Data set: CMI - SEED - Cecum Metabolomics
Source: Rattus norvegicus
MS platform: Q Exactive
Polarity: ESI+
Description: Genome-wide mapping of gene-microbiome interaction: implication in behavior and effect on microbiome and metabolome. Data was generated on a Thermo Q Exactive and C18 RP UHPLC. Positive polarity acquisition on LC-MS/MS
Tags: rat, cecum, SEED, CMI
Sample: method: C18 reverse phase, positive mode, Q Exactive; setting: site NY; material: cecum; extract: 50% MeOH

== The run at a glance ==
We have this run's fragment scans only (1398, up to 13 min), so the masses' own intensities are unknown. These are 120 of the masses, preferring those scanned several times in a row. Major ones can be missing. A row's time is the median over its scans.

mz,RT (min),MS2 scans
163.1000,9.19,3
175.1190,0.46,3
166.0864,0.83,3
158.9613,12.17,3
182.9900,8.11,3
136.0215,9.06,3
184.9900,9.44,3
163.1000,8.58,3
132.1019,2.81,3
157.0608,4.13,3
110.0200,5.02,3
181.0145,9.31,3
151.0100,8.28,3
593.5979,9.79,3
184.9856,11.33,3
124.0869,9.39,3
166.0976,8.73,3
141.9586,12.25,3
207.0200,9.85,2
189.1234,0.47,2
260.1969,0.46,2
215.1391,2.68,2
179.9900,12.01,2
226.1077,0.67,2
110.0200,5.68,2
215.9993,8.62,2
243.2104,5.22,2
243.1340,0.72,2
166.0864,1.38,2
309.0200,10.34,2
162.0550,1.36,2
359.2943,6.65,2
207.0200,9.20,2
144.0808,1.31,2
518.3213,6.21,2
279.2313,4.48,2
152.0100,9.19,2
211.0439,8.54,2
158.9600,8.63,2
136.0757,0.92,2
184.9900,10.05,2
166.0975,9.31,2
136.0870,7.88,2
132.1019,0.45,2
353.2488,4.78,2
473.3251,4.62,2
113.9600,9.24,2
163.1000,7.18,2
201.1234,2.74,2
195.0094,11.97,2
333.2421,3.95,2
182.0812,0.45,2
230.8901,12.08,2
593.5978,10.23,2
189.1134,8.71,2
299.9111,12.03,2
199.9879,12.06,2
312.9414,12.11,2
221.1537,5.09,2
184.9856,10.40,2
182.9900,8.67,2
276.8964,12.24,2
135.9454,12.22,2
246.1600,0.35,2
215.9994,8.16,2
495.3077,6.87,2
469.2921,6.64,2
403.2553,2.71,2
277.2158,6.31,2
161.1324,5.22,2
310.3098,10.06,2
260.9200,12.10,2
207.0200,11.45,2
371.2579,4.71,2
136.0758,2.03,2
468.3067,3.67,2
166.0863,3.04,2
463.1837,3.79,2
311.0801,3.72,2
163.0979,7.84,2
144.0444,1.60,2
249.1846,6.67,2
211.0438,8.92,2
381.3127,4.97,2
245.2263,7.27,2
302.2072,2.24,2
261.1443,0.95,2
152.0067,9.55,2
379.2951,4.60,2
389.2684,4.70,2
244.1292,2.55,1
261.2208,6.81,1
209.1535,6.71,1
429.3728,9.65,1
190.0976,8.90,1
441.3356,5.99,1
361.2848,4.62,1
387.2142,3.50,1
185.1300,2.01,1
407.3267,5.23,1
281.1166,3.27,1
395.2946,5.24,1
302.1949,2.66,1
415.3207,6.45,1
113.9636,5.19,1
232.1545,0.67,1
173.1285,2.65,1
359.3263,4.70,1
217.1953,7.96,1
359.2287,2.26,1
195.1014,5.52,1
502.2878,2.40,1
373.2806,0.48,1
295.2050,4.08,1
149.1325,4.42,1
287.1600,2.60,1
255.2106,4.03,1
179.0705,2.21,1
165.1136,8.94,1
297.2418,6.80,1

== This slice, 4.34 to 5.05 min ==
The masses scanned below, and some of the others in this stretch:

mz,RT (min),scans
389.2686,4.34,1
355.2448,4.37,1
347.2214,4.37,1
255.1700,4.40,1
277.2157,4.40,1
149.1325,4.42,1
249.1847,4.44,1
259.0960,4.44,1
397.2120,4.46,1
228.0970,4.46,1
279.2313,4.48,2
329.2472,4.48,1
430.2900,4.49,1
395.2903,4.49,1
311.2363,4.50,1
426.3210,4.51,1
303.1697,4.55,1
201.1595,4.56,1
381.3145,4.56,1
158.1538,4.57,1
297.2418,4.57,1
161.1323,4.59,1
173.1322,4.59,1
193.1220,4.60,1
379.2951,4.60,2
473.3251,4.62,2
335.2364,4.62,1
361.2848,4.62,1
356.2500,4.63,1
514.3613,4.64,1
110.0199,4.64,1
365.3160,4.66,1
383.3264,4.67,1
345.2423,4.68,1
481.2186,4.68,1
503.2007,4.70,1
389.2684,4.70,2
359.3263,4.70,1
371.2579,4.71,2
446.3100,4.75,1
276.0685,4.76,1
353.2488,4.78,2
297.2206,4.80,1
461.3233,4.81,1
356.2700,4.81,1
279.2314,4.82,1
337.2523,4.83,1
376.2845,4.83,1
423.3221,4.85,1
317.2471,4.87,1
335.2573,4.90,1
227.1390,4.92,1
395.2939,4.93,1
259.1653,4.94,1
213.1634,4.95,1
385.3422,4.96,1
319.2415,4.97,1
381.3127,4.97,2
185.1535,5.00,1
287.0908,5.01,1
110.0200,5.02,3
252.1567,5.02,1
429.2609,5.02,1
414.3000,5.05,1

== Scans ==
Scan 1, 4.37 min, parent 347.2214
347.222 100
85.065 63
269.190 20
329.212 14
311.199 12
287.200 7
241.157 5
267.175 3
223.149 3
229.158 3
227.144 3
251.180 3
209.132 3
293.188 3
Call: Fragment formulas: 269.190 C19H25O+, 85.065 C5H9O+. The ion is C21H31O4+. Confidence 1.00. Likely class: Steroids and steroid derivatives.

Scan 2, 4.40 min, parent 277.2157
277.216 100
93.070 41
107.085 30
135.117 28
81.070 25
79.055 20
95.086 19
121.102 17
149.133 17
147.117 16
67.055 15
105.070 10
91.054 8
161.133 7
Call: Assigned ions: 135.117 C10H15+, 107.085 C8H11+, 93.070 C7H9+, 81.070 C6H9+. The ion is C18H29O2+. Confidence 1.00. Likely class: Fatty Acyls.

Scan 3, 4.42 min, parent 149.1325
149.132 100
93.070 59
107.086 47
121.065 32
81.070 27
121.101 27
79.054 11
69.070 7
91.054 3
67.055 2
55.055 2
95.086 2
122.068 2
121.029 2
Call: Fragment formulas: 121.101 C9H13+, 107.086 C8H11+, 93.070 C7H9+, 81.070 C6H9+. The ion is C11H17+. Confidence 1.00.

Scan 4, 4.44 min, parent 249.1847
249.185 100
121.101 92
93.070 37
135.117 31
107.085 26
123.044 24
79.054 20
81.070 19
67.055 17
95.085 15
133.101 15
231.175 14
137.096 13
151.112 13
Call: The ion is C16H25O2+. Confidence 1.00.

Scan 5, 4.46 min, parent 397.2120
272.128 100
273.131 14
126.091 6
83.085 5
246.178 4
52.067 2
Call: Fragment formulas: 272.128 C16H18NO3+, 126.091 C7H12NO+, 83.085 C6H11+. Ion formula probably C23H29N2O4+. Confidence 0.67.

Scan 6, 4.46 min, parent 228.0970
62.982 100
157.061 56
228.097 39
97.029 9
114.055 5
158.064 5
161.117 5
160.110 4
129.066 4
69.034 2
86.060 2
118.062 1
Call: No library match. No formula scored well. Fragments with one fitting formula: 157.061 C6H9N2O3+, 97.029 C5H5O2+.

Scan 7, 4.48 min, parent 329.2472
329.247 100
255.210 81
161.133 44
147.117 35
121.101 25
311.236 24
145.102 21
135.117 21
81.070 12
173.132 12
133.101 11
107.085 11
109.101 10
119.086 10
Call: The ion is C22H33O2+. Confidence 1.00. Likely class: Steroids and steroid derivatives.

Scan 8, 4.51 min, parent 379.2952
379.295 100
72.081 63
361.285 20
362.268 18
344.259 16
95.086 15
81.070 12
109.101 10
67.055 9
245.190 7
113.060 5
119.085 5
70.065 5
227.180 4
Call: Likely formula C22H38N2O3 ([M+H]+, ion C22H39N2O3+). Confidence 0.84.

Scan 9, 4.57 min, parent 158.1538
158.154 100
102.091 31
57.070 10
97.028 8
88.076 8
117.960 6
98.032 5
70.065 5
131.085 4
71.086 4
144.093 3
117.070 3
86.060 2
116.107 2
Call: Likely formula C9H19NO ([M+H]+, ion C9H20NO+). Confidence 0.99.

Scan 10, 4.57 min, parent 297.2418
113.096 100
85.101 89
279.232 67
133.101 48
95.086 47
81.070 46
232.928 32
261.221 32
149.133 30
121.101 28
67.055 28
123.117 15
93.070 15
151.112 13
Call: Fragment formulas: 113.096 C7H13O+, 85.101 C6H13+. The ion is C18H33O3+. Confidence 1.00.

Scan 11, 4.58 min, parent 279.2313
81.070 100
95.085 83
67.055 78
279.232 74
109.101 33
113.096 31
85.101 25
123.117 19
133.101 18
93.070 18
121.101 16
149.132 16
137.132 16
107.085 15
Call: The ion is C18H31O2+. Confidence 1.00. Likely class: Fatty Acyls.

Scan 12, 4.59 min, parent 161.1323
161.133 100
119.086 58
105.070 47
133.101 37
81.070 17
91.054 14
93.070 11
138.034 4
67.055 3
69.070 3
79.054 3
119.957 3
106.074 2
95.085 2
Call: Peaks explained: 133.101 C10H13+, 119.086 C9H11+, 105.070 C8H9+, 93.070 C7H9+, 91.054 C7H7+, 81.070 C6H9+. The ion is C12H17+. Possibly formed in the source. Confidence 0.99.

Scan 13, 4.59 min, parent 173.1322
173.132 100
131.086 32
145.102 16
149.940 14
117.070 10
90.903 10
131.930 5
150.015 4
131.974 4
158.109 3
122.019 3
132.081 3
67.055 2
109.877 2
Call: Assigned ions: 145.102 C11H13+, 131.086 C10H11+, 117.070 C9H9+, 67.055 C5H7+. The ion is C13H17+. Confidence 0.99.
Structure candidates for C13H18O [M+H-H2O]+, most likely first: 10% 4,6,7-trimethyl-1,2,3,4-tetrahydronaphthalen-1-ol, Cc1cc2c(cc1C)C(O)CCC2C; 4% 2,2,4,7-tetramethyl-1,3-dihydroinden-1-ol, Cc1ccc(C)c2c1CC(C)(C)C2O; 86% other

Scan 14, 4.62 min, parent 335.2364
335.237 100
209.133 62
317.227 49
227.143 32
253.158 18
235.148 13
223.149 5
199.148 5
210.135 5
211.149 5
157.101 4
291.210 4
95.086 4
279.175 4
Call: Ion formula probably C24H31O+. Confidence 0.85.

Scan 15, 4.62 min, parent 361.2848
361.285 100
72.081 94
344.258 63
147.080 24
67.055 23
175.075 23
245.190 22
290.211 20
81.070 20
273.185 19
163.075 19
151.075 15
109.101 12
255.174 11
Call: Elutes with scan 8, and together they fit one molecule, C22H38N2O3, as [M+H]+ there and [M+H-H2O]+ here. That would make the ion C22H37N2O2+.

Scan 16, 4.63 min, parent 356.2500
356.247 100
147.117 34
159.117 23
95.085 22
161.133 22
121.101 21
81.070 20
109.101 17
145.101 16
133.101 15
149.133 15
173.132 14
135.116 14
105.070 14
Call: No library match. No formula scored well. Fragments with one fitting formula: 147.117 C11H15+, 121.101 C9H13+, 109.101 C8H13+, 95.085 C7H11+, 81.070 C6H9+.

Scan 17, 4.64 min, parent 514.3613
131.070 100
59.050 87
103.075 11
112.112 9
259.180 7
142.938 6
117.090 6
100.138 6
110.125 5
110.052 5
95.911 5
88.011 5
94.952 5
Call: Likely formula C24H48O10 ([M+NH4]+, ion C24H52NO10+). Confidence 0.96.
Structure candidates for C24H48O10 [M+NH4]+, most likely first: 16% CC(O)COC(C)COC(C)COC(C)COC(C)COC(C)COC(C)COC(C)C(=O)O (in silico); 8% CC(O)COC(C)COC(C)COC(C)C(=O)OC(C)COC(C)COC(C)COC(C)CO; 4% CC(O)COC(C)COC(C)COC(C)COC(C)COC(C)COC(C)COCCC(=O)O; 72% other

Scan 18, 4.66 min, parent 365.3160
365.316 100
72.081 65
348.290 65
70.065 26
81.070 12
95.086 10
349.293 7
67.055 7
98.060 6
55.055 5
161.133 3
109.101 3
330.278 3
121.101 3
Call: The ion is C22H41N2O2+. Confidence 0.99.

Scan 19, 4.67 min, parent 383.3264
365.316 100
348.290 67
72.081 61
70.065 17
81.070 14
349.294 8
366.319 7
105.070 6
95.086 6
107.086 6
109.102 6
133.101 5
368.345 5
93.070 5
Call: Fragments: 365.316 C22H41N2O2+, 348.290 C22H38NO2+, 72.081 C4H10N+, 70.065 C4H8N+. Likely formula C22H42N2O3 ([M+H]+, ion C22H43N2O3+). Confidence 0.96.

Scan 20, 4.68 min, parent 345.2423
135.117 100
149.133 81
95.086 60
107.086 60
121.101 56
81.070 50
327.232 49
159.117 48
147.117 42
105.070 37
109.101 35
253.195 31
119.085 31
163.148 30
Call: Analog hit: 5-hydroxyviscida-3,14-dien-16-oic acid | CC(=CCCC(C)C1CCC(C)C12CC=C(C)C(O)C2)C(=O)O | [M+H-H2O]+ | delta +42.0106 | +C2H2O. That gives C22H33O3+. The scaffold is a hypothesis.

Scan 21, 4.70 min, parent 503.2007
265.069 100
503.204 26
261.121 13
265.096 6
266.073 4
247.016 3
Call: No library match. No formula scored well.

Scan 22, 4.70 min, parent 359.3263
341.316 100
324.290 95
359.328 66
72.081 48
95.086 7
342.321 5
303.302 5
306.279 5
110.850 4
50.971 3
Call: Likely formula C20H42N2O3 ([M+H]+, ion C20H43N2O3+). Confidence 0.97.
Structure candidates for C20H42N2O3 [M+H]+, most likely first: 9% NCCCCNC(=O)CCCCCCCCC(O)CCCCCCO (in silico); 7% NCCCCNC(=O)CCCCCCCC(O)CCCCCCCO (in silico); 84% other

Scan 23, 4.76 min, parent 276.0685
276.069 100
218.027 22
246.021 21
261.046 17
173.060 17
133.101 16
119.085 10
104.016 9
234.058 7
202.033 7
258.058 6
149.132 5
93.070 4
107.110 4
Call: Fragment formulas: 246.021 C12H8NO3S+, 218.027 C11H8NO2S+, 173.060 C11H9O2+, 119.085 C9H11+. Likely formula C14H13NO3S ([M+H]+, ion C14H14NO3S+). Confidence 0.72.

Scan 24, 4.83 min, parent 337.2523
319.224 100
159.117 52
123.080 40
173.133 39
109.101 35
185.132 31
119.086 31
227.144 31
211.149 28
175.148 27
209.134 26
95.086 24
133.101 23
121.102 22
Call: Ion formula probably C24H33O+. Confidence 0.88. Likely class: Steroids and steroid derivatives. This scan alone may not settle the call.
Structure candidates, most likely first: 12% CC(CCC(=O)O)C1CCC2C3C(=O)CC4CC=CCC4(C)C3CCC12C as [M+H-2H2O]+ (in silico); 4% CC(CCC=O)C1CCC2C3C(=O)CC4CC(=O)CCC4(C)C3CCC12C as [M+H-2H2O]+; 3% CC1(C2CCC3C4CC=C5CC(O)CCC5(C)C4CCC32C)CCC(=O)O1 as [M+H-2H2O]+; 3% CC12CCC(O)CC1=CC(=O)C1C2CCC2(C)C(C3=CCCC3)CCC12 as [M+H-H2O]+; 78% other

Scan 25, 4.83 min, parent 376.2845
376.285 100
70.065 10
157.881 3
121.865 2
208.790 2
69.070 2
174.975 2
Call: Assigned ions: 70.065 C4H8N+, 69.070 C5H9+. The ion is C23H38NO3+. Confidence 0.95.
Structure candidates for C23H37NO3 [M+H]+, most likely first: 16% CC1CCC(C(C)C)C(OC2OC(=O)C3=CCC(C)(C)N4CCCC4C32)C1; 11% CC1CCC(C(C)C)C(OC2OC(=O)C3C=CC(C)(C)N4CCCC4C23)C1; 73% other

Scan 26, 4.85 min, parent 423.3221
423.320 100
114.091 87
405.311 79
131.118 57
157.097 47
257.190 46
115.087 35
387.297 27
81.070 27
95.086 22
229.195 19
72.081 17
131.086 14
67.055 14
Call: Assigned product ions: 405.311 C24H41N2O3+, 157.097 C7H13N2O2+, 131.118 C6H15N2O+, 114.091 C6H12NO+. Likely formula C24H42N2O4 ([M+H]+, ion C24H43N2O4+). Confidence 0.88.

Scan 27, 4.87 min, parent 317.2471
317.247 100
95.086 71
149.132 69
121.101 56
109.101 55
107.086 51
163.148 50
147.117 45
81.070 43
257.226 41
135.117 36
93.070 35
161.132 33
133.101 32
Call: Level 3: related to the [M+H-H2O]+ ion of Lithocholic acid, CC(CCC(=O)O)C1CCC2C3CCC4CC(O)CCC4(C)C3CCC12C, with -C3H6 (-42.0470 Da). Ion formula C21H33O2+. The scaffold is a hypothesis.

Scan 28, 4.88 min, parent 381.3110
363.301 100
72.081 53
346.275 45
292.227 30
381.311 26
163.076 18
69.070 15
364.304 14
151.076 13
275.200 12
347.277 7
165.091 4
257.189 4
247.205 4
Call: Likely formula C22H40N2O3 ([M+H]+, ion C22H41N2O3+). Confidence 0.95.

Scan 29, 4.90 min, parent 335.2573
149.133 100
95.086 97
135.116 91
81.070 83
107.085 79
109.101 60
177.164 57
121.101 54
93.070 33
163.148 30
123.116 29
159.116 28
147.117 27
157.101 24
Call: The ion is C21H35O3+. Confidence 1.00.

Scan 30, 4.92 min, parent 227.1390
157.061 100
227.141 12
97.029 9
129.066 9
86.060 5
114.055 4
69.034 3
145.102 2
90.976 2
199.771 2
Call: Assigned ions: 157.061 C6H9N2O3+, 129.066 C5H9N2O2+, 114.055 C5H8NO2+, 97.029 C5H5O2+, 86.060 C4H8NO+. Likely formula C11H18N2O3 ([M+H]+, ion C11H19N2O3+). Confidence 1.00. Likely class: Azolidines.

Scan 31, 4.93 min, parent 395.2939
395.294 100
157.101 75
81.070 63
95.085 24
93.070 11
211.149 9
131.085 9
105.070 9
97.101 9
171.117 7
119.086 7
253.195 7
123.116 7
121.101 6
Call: The ion is C27H39O2+. Confidence 0.99.

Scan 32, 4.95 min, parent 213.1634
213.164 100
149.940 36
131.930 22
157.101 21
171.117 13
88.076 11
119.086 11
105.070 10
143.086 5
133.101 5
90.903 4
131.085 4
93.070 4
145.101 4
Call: Assigned product ions: 171.117 C13H15+, 157.101 C12H13+, 143.086 C11H11+, 133.101 C10H13+, 119.086 C9H11+, 105.070 C8H9+. Ion formula probably C16H21+. Confidence 0.64.

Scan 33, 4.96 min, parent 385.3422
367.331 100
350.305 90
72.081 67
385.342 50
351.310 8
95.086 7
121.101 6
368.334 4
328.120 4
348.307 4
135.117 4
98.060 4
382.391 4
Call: Fragment formulas: 367.331 C22H43N2O2+, 350.305 C22H40NO2+. Likely formula C22H44N2O3 ([M+H]+, ion C22H45N2O3+). Confidence 0.96.

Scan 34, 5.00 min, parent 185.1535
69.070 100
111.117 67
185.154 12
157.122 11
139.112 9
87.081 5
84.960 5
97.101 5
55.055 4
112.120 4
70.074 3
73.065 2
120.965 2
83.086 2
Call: Fragments: 157.122 C9H17O2+, 139.112 C9H15O+, 111.117 C8H15+, 97.101 C7H13+, 87.081 C5H11O+, 69.070 C5H9+. The ion is C11H21O2+. Confidence 1.00.

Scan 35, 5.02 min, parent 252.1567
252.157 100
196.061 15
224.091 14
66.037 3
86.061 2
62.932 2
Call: Ion formula probably C12H23NNaO3+. This ion alone may not settle the call.

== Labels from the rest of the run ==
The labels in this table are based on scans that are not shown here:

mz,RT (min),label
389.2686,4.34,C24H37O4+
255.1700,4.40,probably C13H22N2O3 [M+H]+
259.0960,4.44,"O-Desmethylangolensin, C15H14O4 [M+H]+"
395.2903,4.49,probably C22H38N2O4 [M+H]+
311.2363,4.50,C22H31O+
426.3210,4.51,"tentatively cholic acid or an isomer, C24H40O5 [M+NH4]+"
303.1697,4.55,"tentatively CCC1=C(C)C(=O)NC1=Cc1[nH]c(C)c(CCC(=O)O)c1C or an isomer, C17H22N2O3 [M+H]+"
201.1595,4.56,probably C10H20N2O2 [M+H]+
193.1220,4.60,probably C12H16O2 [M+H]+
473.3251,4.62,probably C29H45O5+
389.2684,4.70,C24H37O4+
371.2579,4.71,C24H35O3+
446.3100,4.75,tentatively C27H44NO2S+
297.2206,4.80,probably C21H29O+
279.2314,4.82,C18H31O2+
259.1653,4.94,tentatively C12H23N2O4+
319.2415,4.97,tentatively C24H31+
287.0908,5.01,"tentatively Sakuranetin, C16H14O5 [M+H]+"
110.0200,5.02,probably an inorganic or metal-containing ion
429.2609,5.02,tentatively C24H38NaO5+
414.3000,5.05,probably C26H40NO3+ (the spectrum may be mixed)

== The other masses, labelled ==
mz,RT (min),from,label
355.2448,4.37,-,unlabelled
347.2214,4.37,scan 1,C21H31O4+
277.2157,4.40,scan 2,C18H29O2+
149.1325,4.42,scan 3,C11H17+
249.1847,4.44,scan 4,C16H25O2+
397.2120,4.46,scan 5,tentatively C23H29N2O4+
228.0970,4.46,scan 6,unlabelled
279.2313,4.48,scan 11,C18H31O2+
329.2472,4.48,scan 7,C22H33O2+
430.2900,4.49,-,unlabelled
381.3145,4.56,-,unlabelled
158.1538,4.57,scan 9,probably C9H19NO [M+H]+
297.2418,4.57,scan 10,C18H33O3+
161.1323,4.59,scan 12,C12H17+
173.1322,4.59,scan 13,C13H17+
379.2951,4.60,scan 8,probably C22H38N2O3 [M+H]+
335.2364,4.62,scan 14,tentatively C24H31O+
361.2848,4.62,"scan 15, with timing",probably [M+H-H2O]+ of the molecule that gives 379.2951 (C22H38N2O3)
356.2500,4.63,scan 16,unlabelled
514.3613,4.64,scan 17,probably C24H48O10 [M+NH4]+
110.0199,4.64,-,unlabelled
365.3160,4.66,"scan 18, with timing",probably [M+H-H2O]+ of the molecule that gives 383.3264 (C22H42N2O3)
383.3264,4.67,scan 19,probably C22H42N2O3 [M+H]+
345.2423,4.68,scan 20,C22H33O3+
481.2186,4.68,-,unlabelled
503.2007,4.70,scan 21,unlabelled
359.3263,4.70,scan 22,probably C20H42N2O3 [M+H]+
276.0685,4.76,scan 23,probably C14H13NO3S [M+H]+
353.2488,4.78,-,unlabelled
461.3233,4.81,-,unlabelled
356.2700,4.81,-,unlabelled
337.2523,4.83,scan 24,tentatively C24H33O+
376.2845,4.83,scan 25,C23H38NO3+
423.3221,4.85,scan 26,probably C24H42N2O4 [M+H]+
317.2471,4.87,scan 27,C21H33O2+
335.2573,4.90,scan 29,C21H35O3+
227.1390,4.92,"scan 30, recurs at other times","probably C11H18N2O3 [M+H]+ (perhaps background, or a peak's tail)"
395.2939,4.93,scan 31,C27H39O2+
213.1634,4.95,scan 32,tentatively C16H21+
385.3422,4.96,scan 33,probably C22H44N2O3 [M+H]+
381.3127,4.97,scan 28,probably C22H40N2O3 [M+H]+
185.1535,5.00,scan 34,C11H21O2+
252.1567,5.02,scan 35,tentatively C12H23NNaO3+

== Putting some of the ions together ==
- At 4.60 min, 2 masses probably come from one molecule, C22H38N2O3: 379.2951 [M+H]+ and 361.2848 [M+H-H2O]+.
- At 4.67 min, 2 masses probably come from one molecule, C22H42N2O3: 383.3264 [M+H]+ and 365.3160 [M+H-H2O]+.